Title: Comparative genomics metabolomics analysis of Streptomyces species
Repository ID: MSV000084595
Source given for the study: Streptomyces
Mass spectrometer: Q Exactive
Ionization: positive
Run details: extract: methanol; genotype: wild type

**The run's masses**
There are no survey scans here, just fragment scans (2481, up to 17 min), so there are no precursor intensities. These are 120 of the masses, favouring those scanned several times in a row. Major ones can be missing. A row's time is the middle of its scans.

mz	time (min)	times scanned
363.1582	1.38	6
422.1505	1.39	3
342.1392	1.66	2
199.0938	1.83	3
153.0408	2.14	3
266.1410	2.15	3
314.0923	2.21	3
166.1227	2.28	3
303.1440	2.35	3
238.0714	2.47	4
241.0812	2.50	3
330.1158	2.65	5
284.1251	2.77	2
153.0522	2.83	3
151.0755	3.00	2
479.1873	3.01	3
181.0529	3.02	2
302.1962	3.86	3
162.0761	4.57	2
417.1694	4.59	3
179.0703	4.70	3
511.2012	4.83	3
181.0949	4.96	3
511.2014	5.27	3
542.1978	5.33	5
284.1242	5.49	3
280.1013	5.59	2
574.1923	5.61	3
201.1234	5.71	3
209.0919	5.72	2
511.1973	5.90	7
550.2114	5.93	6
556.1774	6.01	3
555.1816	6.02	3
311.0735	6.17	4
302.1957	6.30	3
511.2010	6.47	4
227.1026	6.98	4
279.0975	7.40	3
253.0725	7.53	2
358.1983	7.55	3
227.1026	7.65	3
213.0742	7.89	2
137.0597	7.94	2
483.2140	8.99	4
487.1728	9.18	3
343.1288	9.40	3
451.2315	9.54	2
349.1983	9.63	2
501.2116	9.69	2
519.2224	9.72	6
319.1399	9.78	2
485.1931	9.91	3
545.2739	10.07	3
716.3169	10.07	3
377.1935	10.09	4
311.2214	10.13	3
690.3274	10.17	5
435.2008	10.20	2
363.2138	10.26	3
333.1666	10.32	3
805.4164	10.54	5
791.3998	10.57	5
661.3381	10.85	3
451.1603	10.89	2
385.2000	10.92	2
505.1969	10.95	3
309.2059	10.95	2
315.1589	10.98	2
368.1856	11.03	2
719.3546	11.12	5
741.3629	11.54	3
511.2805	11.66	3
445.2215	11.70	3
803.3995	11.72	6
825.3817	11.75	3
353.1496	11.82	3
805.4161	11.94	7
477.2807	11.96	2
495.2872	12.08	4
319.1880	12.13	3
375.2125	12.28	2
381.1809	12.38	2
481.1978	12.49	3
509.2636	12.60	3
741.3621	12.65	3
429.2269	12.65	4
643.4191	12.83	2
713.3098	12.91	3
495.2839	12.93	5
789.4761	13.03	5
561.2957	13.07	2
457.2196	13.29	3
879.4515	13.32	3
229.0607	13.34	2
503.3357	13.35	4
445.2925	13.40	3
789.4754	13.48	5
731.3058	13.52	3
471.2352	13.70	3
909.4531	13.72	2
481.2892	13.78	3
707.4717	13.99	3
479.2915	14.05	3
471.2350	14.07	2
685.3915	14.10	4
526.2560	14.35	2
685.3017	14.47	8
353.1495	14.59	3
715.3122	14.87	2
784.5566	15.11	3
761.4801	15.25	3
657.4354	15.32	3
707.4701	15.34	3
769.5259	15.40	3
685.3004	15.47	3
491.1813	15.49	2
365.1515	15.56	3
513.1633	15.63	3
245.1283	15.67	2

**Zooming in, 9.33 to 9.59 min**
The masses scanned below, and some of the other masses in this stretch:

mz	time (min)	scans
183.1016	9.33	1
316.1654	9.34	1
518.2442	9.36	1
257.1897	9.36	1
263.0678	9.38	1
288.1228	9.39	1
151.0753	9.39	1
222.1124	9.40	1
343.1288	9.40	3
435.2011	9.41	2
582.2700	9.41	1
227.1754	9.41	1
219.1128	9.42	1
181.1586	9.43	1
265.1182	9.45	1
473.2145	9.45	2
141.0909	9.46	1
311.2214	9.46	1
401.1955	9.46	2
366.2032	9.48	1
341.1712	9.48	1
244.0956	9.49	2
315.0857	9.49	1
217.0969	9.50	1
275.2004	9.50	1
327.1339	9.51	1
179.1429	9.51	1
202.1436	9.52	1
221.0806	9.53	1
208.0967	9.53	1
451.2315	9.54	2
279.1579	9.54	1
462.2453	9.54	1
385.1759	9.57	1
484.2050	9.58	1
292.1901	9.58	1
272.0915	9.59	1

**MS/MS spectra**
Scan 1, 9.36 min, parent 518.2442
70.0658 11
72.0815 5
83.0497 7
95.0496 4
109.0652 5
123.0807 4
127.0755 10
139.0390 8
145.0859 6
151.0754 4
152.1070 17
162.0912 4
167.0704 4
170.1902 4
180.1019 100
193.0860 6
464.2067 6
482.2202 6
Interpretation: Candidate ion formulas, none certain: C20H40NO14+, score 0.85; C33H32N3O3+, score 0.13. Under C20H40NO14+: fragments: 193.0860 C11H13O3+, 180.1019 C10H14NO2+, 170.1902 C11H24N+, 167.0704 C9H11O3+, 162.0912 C10H12NO+, 152.1070 C9H14NO+, 145.0859 C7H13O3+, 139.0390 C7H7O3+, 127.0755 C7H11O2+, 109.0652 C7H9O+, 83.0497 C5H7O+.

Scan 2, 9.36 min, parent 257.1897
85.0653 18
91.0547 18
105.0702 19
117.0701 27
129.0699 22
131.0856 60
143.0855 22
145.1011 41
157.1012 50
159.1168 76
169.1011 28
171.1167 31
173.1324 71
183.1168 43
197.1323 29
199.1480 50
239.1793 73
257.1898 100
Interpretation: The ion is C18H25O+. Confidence 1.00.
Peak assignments: 257.1898 precursor | 239.1793 C18H23+ | 199.1480 C15H19+ | 197.1323 C15H17+ | 183.1168 C14H15+ | 173.1324 C13H17+ | 171.1167 C13H15+ | 169.1011 C13H13+ | 159.1168 C12H15+ | 157.1012 C12H13+ | 145.1011 C11H13+ | 143.0855 C11H11+ | 131.0856 C10H11+ | 129.0699 C10H9+ | 117.0701 C9H9+ | 105.0702 C8H9+ | 91.0547 C7H7+ | 85.0653 C5H9O+

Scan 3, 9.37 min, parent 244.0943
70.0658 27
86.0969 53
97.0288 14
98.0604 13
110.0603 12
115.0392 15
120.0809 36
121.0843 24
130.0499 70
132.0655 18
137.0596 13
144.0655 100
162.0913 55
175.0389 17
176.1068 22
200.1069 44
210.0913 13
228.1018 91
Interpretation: Ion C12H15NNaO3+, likely [M+Na]+ of C12H15NO3; structure open. Another ion of the same compound would help confirm this. Confidence 0.78.
Peak assignments: 176.1068 C11H14NO+ | 175.0389 C10H7O3+ | 162.0913 C10H12NO+ | 144.0655 C6H10NO3+ | 137.0596 C8H9O2+ | 132.0655 C5H10NO3+ | 130.0499 C5H8NO3+ | 120.0809 C8H10N+ | 115.0392 C5H7O3+ | 110.0603 C6H8NO+ | 98.0604 C5H8NO+ | 97.0288 C5H5O2+ | 86.0969 C5H12N+ | 70.0658 C4H8N+

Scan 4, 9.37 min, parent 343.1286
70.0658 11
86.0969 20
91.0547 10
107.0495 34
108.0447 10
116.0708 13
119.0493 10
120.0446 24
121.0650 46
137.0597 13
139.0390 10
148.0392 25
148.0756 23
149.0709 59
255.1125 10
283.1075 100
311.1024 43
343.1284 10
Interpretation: Ion C18H19N2O5+, likely [M+H]+ of C18H18N2O5; structure open. Confidence 0.72.
Peak assignments: 343.1284 precursor | 311.1024 C17H15N2O4+ | 283.1075 C16H15N2O3+ | 255.1125 C15H15N2O2+ | 149.0709 C8H9N2O+ | 148.0756 C9H10NO+ | 148.0392 C8H6NO2+ | 139.0390 C7H7O3+ | 137.0597 C8H9O2+ | 121.0650 C8H9O+ | 120.0446 C7H6NO+ | 119.0493 C8H7O+ | 116.0708 C5H10NO2+ | 108.0447 C6H6NO+ | 107.0495 C7H7O+ | 91.0547 C7H7+ | 86.0969 C5H12N+ | 70.0658 C4H8N+

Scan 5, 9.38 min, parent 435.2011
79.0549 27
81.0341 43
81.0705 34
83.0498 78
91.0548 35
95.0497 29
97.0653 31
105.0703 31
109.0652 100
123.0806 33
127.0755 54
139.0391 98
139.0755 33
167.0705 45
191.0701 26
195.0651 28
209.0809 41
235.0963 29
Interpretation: Fragments with one fitting formula: 167.0705 C9H11O3+, 139.0391 C7H7O3+, 127.0755 C7H11O2+, 123.0806 C8H11O+, 109.0652 C7H9O+, 105.0703 C8H9+, 97.0653 C6H9O+, 95.0497 C6H7O+, 91.0548 C7H7+, 83.0498 C5H7O+, 81.0705 C6H9+. Commonly read as 91.0548 (benzyl or tropylium), though other structures fit.

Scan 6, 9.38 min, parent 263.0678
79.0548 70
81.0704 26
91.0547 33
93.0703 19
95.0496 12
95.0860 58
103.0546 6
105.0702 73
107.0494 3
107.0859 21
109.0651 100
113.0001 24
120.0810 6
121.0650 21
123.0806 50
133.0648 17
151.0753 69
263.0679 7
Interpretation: Tentative composition C10H16O6P+. Confidence 0.51.
Peak assignments: 263.0679 precursor | 151.0753 C9H11O2+ | 133.0648 C9H9O+ | 123.0806 C8H11O+ | 121.0650 C8H9O+ | 113.0001 CH6O4P+ | 109.0651 C7H9O+ | 107.0859 C8H11+ | 105.0702 C8H9+ | 103.0546 C8H7+ | 95.0860 C7H11+ | 95.0496 C6H7O+ | 93.0703 C7H9+ | 91.0547 C7H7+ | 81.0704 C6H9+ | 79.0548 C6H7+
Chance of each structure for C10H15O6P [M+H]+: COP1(=O)OCC2COC(=O)C2=C(C(C)C)O1: 0.13 | CCCC1=C2C(=O)OCC2COP(=O)(OC)O1: 0.03 | other: 0.84

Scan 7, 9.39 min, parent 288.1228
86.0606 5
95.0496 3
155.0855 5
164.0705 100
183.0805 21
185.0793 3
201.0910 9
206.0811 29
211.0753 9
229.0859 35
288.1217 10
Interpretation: Ion C16H18NO4+, likely [M+H]+ of C16H17NO4; structure open. Confidence 0.84.
Peak assignments: 288.1217 precursor | 229.0859 C14H13O3+ | 211.0753 C14H11O2+ | 206.0811 C11H12NO3+ | 201.0910 C13H13O2+ | 183.0805 C13H11O+ | 164.0705 C9H10NO2+ | 155.0855 C12H11+ | 86.0606 C4H8NO+

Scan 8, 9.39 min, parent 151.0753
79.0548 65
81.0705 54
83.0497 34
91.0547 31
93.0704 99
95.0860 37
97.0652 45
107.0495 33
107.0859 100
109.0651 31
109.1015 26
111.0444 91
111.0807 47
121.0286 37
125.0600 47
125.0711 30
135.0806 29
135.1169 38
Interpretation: The ion is C9H11O2+. Confidence 1.00.
Peak assignments: 125.0600 C7H9O2+ | 121.0286 C7H5O2+ | 111.0444 C6H7O2+ | 109.0651 C7H9O+ | 107.0859 C8H11+ | 107.0495 C7H7O+ | 97.0652 C6H9O+ | 95.0860 C7H11+ | 93.0704 C7H9+ | 91.0547 C7H7+ | 83.0497 C5H7O+ | 81.0705 C6H9+ | 79.0548 C6H7+

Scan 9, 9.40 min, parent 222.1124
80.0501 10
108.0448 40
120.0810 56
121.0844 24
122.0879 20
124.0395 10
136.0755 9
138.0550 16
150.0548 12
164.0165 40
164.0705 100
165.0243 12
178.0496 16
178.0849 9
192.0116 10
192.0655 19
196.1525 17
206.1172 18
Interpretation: Ion C12H16NO3+, likely [M+H]+ of C12H15NO3; structure open. Confidence 0.83.
Peak assignments: 192.0655 C10H10NO3+ | 178.0496 C9H8NO3+ | 164.0705 C9H10NO2+ | 150.0548 C8H8NO2+ | 138.0550 C7H8NO2+ | 136.0755 C8H10NO+ | 124.0395 C6H6NO2+ | 120.0810 C8H10N+ | 108.0448 C6H6NO+ | 80.0501 C5H6N+

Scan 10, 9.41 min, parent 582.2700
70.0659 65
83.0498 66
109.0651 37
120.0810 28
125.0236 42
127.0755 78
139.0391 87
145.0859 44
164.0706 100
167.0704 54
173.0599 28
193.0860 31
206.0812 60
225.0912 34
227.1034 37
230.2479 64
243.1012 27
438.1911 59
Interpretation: Candidate ion formulas, none certain: C32H40NO9+, score 0.69. Under C32H40NO9+: assigned ions: 438.1911 C25H28NO6+, 243.1012 C15H15O3+, 225.0912 C15H13O2+, 206.0812 C11H12NO3+, 193.0860 C11H13O3+, 173.0599 C11H9O2+, 167.0704 C9H11O3+, 164.0706 C9H10NO2+, 145.0859 C7H13O3+, 139.0391 C7H7O3+, 127.0755 C7H11O2+, 125.0236 C6H5O3+, 120.0810 C8H10N+, 109.0651 C7H9O+, 83.0498 C5H7O+, 70.0659 C4H8N+.

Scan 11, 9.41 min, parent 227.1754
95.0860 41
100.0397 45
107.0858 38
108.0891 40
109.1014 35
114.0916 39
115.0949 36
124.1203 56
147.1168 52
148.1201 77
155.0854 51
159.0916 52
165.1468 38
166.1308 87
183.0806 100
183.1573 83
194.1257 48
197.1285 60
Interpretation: The ion is C12H23N2O2+. This scan alone may not settle the call.

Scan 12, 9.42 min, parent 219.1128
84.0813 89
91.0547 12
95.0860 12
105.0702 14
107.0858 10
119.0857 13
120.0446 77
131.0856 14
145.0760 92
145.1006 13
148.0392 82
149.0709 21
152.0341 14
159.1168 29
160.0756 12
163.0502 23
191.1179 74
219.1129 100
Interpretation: The ion is C12H15N2O2+. Confidence 0.95.
Peak assignments: 219.1129 precursor | 191.1179 C11H15N2O+ | 163.0502 C8H7N2O2+ | 160.0756 C10H10NO+ | 149.0709 C8H9N2O+ | 148.0392 C8H6NO2+ | 145.1006 C11H13+ | 145.0760 C9H9N2+ | 131.0856 C10H11+ | 120.0446 C7H6NO+ | 119.0857 C9H11+ | 107.0858 C8H11+ | 105.0702 C8H9+ | 95.0860 C7H11+ | 91.0547 C7H7+ | 84.0813 C5H10N+

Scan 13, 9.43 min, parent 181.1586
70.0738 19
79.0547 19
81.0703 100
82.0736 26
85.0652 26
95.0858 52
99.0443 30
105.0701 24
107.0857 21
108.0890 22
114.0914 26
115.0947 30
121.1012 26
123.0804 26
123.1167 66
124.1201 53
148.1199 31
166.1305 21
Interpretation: Ion C12H21O+, likely [M+H]+ of C12H20O; structure open. Confidence 0.85.
Peak assignments: 123.1167 C9H15+ | 123.0804 C8H11O+ | 121.1012 C9H13+ | 107.0857 C8H11+ | 95.0858 C7H11+ | 85.0652 C5H9O+ | 81.0703 C6H9+ | 79.0547 C6H7+
Chance of each structure for C12H20O [M+H]+: 2,4-Dodecadienal, CCCCCCCC=CC=CC=O: 0.24 | 2-trans-6-cis-Dodecadienal, CCCCCC=CCCC=CC=O: 0.15 | dodeca-5,7-dienal, CCCCC=CC=CCCCC=O: 0.04 | other: 0.57

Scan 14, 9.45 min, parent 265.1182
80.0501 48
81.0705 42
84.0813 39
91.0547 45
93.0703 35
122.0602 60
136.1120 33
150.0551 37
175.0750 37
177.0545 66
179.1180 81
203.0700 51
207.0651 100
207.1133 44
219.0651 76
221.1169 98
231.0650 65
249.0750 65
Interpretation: Ion C13H17N2O4+, likely [M+H]+ of C13H16N2O4; structure open. Confidence 0.83.
Peak assignments: 219.0651 C12H11O4+ | 207.1133 C11H15N2O2+ | 207.0651 C11H11O4+ | 203.0700 C12H11O3+ | 179.1180 C10H15N2O+ | 177.0545 C10H9O3+ | 175.0750 C11H11O2+ | 150.0551 C8H8NO2+ | 136.1120 C9H14N+ | 122.0602 C7H8NO+ | 93.0703 C7H9+ | 91.0547 C7H7+ | 84.0813 C5H10N+ | 81.0705 C6H9+ | 80.0501 C5H6N+

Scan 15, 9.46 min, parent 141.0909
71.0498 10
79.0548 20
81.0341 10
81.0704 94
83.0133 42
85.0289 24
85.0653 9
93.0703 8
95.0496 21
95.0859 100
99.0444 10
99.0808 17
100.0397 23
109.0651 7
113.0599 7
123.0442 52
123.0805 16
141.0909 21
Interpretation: Ion C8H13O2+, likely [M+H]+ of C8H12O2; structure open. Confidence 0.93.
Peak assignments: 141.0909 precursor | 123.0805 C8H11O+ | 113.0599 C6H9O2+ | 109.0651 C7H9O+ | 99.0808 C6H11O+ | 99.0444 C5H7O2+ | 95.0859 C7H11+ | 95.0496 C6H7O+ | 93.0703 C7H9+ | 85.0653 C5H9O+ | 85.0289 C4H5O2+ | 83.0133 C4H3O2+ | 81.0704 C6H9+ | 81.0341 C5H5O+ | 79.0548 C6H7+ | 71.0498 C4H7O+

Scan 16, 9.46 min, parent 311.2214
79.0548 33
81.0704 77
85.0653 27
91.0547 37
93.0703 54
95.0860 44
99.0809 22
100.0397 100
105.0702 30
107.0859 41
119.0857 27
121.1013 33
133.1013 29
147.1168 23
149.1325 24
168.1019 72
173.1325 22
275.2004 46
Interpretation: Neutral losses: 2 H2O to 275.2004. Fragments with one fitting formula: 149.1325 C11H17+, 147.1168 C11H15+, 133.1013 C10H13+, 121.1013 C9H13+, 119.0857 C9H11+, 107.0859 C8H11+, 105.0702 C8H9+, 100.0397 C4H6NO2+, 99.0809 C6H11O+, 95.0860 C7H11+, 93.0703 C7H9+, 91.0547 C7H7+, 85.0653 C5H9O+, 81.0704 C6H9+, 79.0548 C6H7+. Commonly read as 91.0547 (benzyl or tropylium), though other structures fit.

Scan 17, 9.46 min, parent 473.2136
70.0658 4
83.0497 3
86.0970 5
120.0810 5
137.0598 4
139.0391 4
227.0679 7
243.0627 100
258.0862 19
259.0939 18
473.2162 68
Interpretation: Ion C24H34NaO8+, likely [M+Na]+ of C24H34O8; structure open. Confidence 0.79.
Peak assignments: 473.2162 precursor | 259.0939 C13H16NaO4+ | 258.0862 C13H15NaO4+• | 243.0627 C12H12NaO4+ | 227.0679 C12H12NaO3+ | 139.0391 C7H7O3+ | 137.0598 C8H9O2+

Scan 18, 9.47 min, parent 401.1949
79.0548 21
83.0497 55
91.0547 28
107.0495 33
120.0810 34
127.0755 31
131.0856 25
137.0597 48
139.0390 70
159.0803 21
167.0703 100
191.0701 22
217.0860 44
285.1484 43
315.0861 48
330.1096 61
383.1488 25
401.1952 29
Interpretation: Fragments with one fitting formula: 159.0803 C11H11O+, 139.0390 C7H7O3+, 131.0856 C10H11+, 127.0755 C7H11O2+, 120.0810 C8H10N+, 107.0495 C7H7O+, 91.0547 C7H7+, 83.0497 C5H7O+, 79.0548 C6H7+. Commonly read as 120.0810 (phenylalanine immonium), 91.0547 (benzyl or tropylium), though other structures fit.

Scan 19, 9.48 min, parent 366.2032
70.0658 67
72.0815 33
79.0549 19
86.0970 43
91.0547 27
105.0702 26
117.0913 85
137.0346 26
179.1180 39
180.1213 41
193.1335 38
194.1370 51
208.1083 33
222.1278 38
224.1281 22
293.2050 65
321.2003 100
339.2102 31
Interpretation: Fragments with one fitting formula: 117.0913 C6H13O2+, 105.0702 C8H9+, 91.0547 C7H7+, 86.0970 C5H12N+. Commonly read as 91.0547 (benzyl or tropylium), 86.0970 (leucine or isoleucine immonium), though other structures fit.

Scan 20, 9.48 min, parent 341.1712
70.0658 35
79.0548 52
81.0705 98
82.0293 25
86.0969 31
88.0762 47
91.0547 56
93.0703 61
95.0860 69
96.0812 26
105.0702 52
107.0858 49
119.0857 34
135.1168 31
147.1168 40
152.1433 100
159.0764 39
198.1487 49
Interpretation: Ion C16H25N2O6+, likely [M+H]+ of C16H24N2O6; structure open. This scan alone may not settle the call. Confidence 0.78.
Peak assignments: 198.1487 C11H20NO2+ | 159.0764 C6H11N2O3+ | 152.1433 C10H18N+ | 147.1168 C11H15+ | 135.1168 C10H15+ | 119.0857 C9H11+ | 107.0858 C8H11+ | 105.0702 C8H9+ | 96.0812 C6H10N+ | 95.0860 C7H11+ | 93.0703 C7H9+ | 91.0547 C7H7+ | 88.0762 C4H10NO+ | 86.0969 C5H12N+ | 82.0293 C4H4NO+ | 81.0705 C6H9+ | 79.0548 C6H7+ | 70.0658 C4H8N+
Chance of each structure for C16H24N2O6 [M+H]+: Pirisudanol, Cc1ncc(COC(=O)CCC(=O)OCCN(C)C)c(CO)c1O: 0.23 | other: 0.77

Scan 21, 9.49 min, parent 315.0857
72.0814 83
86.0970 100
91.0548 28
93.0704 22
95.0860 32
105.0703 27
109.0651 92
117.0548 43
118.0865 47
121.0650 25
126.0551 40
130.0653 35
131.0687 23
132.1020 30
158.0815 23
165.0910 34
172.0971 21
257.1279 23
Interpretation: Fragments with one fitting formula: 172.0971 C8H14NO3+, 158.0815 C7H12NO3+, 132.1020 C6H14NO2+, 130.0653 C9H8N+, 126.0551 C6H8NO2+, 121.0650 C8H9O+, 118.0865 C5H12NO2+, 117.0548 C5H9O3+, 109.0651 C7H9O+, 105.0703 C8H9+, 95.0860 C7H11+, 93.0704 C7H9+, 91.0548 C7H7+, 86.0970 C5H12N+. Commonly read as 130.0653 (indole methylene), 91.0548 (benzyl or tropylium), though other structures fit.

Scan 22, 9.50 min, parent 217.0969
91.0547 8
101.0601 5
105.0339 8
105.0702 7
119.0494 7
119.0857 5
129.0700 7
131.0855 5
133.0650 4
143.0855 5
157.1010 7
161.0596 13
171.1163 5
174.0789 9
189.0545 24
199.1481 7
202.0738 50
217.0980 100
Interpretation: Ion C12H13N2O2+, likely [M+H]+ of C12H12N2O2; structure open. This scan alone may not settle the call. Confidence 0.85.
Peak assignments: 217.0980 precursor | 202.0738 C11H10N2O2+• | 174.0789 C10H10N2O+• | 161.0596 C10H9O2+ | 143.0855 C11H11+ | 133.0650 C9H9O+ | 131.0855 C10H11+ | 129.0700 C10H9+ | 119.0857 C9H11+ | 119.0494 C8H7O+ | 105.0702 C8H9+ | 105.0339 C7H5O+ | 101.0601 C5H9O2+ | 91.0547 C7H7+

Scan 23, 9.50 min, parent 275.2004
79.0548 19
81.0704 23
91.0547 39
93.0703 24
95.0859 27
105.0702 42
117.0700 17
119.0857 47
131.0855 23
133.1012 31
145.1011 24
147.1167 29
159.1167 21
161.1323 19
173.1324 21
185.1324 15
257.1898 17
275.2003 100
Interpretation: Precursor ion composition C18H27O2+; no structure assigned.
Peak assignments: 275.2003 precursor | 257.1898 C18H25O+ | 185.1324 C14H17+ | 173.1324 C13H17+ | 161.1323 C12H17+ | 159.1167 C12H15+ | 147.1167 C11H15+ | 145.1011 C11H13+ | 133.1012 C10H13+ | 131.0855 C10H11+ | 119.0857 C9H11+ | 117.0700 C9H9+ | 105.0702 C8H9+ | 95.0859 C7H11+ | 93.0703 C7H9+ | 91.0547 C7H7+ | 81.0704 C6H9+ | 79.0548 C6H7+

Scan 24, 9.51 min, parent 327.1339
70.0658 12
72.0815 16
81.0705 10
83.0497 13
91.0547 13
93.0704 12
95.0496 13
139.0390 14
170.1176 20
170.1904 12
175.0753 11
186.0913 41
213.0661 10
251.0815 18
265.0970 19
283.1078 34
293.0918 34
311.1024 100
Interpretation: Tentative composition C18H19N2O4+. This spectrum alone may not be enough to confirm it. Confidence 0.68.
Peak assignments: 311.1024 C17H15N2O4+ | 293.0918 C17H13N2O3+ | 283.1078 C16H15N2O3+ | 265.0970 C16H13N2O2+ | 251.0815 C15H11N2O2+ | 213.0661 C12H9N2O2+ | 186.0913 C12H12NO+ | 175.0753 C11H11O2+ | 139.0390 C7H7O3+ | 95.0496 C6H7O+ | 93.0704 C7H9+ | 91.0547 C7H7+ | 83.0497 C5H7O+ | 81.0705 C6H9+ | 72.0815 C4H10N+ | 70.0658 C4H8N+
Chance of each structure for C18H18N2O4 [M+H]+: O=C1NC(Cc2ccc(O)cc2)C(=O)NC1Cc1ccc(O)cc1: 0.49 | other: 0.51

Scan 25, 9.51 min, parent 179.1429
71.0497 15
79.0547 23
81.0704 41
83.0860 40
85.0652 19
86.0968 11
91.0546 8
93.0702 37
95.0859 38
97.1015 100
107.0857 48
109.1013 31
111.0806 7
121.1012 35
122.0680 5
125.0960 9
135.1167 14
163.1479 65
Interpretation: Fragments with one fitting formula: 135.1167 C10H15+, 125.0960 C8H13O+, 121.1012 C9H13+, 111.0806 C7H11O+, 109.1013 C8H13+, 107.0857 C8H11+, 97.1015 C7H13+, 95.0859 C7H11+, 93.0702 C7H9+, 91.0546 C7H7+, 85.0652 C5H9O+, 83.0860 C6H11+, 81.0704 C6H9+, 79.0547 C6H7+, 71.0497 C4H7O+.

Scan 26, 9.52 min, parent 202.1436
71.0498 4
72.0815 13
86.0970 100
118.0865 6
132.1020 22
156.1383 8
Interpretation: Ion C10H20NO3+, likely [M+H]+ of C10H19NO3; structure open. Confidence 0.99. Likely class: Carboxylic acids and derivatives.
Peak assignments: 156.1383 C9H18NO+ | 132.1020 C6H14NO2+ | 118.0865 C5H12NO2+ | 86.0970 C5H12N+ | 72.0815 C4H10N+

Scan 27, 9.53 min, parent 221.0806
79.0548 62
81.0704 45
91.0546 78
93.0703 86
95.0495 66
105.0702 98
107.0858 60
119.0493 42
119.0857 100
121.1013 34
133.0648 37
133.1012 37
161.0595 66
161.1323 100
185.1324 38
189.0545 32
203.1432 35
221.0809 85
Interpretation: The ion is C12H13O4+. Confidence 0.99.
Peak assignments: 221.0809 precursor | 189.0545 C11H9O3+ | 161.0595 C10H9O2+ | 133.1012 C10H13+ | 133.0648 C9H9O+ | 121.1013 C9H13+ | 119.0857 C9H11+ | 119.0493 C8H7O+ | 107.0858 C8H11+ | 105.0702 C8H9+ | 95.0495 C6H7O+ | 93.0703 C7H9+ | 91.0546 C7H7+ | 81.0704 C6H9+ | 79.0548 C6H7+

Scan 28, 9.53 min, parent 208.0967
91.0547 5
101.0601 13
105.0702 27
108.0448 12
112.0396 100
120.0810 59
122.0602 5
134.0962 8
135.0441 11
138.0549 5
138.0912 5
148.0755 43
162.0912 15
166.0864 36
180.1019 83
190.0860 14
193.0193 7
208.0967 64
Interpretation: The ion is C11H14NO3+. Confidence 1.00.
Peak assignments: 208.0967 precursor | 190.0860 C11H12NO2+ | 180.1019 C10H14NO2+ | 166.0864 C9H12NO2+ | 162.0912 C10H12NO+ | 148.0755 C9H10NO+ | 138.0912 C8H12NO+ | 138.0549 C7H8NO2+ | 135.0441 C8H7O2+ | 134.0962 C9H12N+ | 122.0602 C7H8NO+ | 120.0810 C8H10N+ | 112.0396 C5H6NO2+ | 108.0448 C6H6NO+ | 105.0702 C8H9+ | 101.0601 C5H9O2+ | 91.0547 C7H7+

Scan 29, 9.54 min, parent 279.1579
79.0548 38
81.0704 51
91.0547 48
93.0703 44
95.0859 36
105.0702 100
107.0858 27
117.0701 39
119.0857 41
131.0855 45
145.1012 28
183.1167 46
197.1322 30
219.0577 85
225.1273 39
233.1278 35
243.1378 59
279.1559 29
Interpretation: Neutral losses: 2 H2O to 243.1378, 3 H2O to 225.1273. Fragments with one fitting formula: 145.1012 C11H13+, 131.0855 C10H11+, 119.0857 C9H11+, 117.0701 C9H9+, 107.0858 C8H11+, 105.0702 C8H9+, 95.0859 C7H11+, 93.0703 C7H9+, 91.0547 C7H7+, 81.0704 C6H9+, 79.0548 C6H7+. Commonly read as 91.0547 (benzyl or tropylium), though other structures fit.

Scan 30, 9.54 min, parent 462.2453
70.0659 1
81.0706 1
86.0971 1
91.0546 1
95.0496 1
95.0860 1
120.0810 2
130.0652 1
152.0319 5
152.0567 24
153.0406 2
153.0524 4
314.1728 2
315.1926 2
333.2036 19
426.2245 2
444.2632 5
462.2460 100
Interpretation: Neutral losses: C5H7NO3 to 333.2036. Fragments with one fitting formula: 120.0810 C8H10N+.

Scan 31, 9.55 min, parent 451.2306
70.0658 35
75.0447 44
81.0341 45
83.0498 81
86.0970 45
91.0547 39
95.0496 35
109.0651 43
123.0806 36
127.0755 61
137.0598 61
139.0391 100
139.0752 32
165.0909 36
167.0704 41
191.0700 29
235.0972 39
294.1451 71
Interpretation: Fragments with one fitting formula: 139.0391 C7H7O3+, 137.0598 C8H9O2+, 127.0755 C7H11O2+, 123.0806 C8H11O+, 109.0651 C7H9O+, 95.0496 C6H7O+, 91.0547 C7H7+, 86.0970 C5H12N+, 83.0498 C5H7O+, 81.0341 C5H5O+. Commonly read as 91.0547 (benzyl or tropylium), 86.0970 (leucine or isoleucine immonium), though other structures fit.

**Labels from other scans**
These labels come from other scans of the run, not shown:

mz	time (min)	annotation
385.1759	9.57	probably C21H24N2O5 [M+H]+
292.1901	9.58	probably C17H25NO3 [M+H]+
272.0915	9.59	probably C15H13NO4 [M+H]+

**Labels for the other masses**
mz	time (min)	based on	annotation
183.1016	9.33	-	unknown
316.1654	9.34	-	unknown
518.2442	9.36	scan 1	unknown
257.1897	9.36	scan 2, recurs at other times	C18H25O+ (perhaps background, or a peak's tail)
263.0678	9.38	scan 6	tentatively C10H16O6P+
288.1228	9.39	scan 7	probably C16H17NO4 [M+H]+
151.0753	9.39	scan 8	C9H11O2+
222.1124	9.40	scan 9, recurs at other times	probably C12H15NO3 [M+H]+ (perhaps background, or a peak's tail)
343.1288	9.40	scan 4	probably C18H18N2O5 [M+H]+
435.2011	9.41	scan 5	unknown
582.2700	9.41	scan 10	unknown
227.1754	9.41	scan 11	probably C12H23N2O2+
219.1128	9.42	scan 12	C12H15N2O2+
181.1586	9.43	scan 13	probably C12H20O [M+H]+
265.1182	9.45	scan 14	probably C13H16N2O4 [M+H]+
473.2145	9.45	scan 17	probably C24H34O8 [M+Na]+
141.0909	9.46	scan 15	probably C8H12O2 [M+H]+
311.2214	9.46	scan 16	unknown
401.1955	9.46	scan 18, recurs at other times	unknown (perhaps background, or a peak's tail)
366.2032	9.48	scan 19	unknown
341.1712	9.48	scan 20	probably C16H24N2O6 [M+H]+
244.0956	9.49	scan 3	probably C12H15NO3 [M+Na]+
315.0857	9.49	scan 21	unknown
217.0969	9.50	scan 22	probably C12H12N2O2 [M+H]+
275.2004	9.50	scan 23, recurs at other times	C18H27O2+ (perhaps background, or a peak's tail)
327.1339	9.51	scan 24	tentatively C18H19N2O4+
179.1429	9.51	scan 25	unknown
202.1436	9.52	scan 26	probably C10H19NO3 [M+H]+
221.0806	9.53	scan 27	C12H13O4+
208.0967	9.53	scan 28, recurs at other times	C11H14NO3+ (perhaps background, or a peak's tail)
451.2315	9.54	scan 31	unknown
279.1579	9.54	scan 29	unknown
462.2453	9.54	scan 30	unknown
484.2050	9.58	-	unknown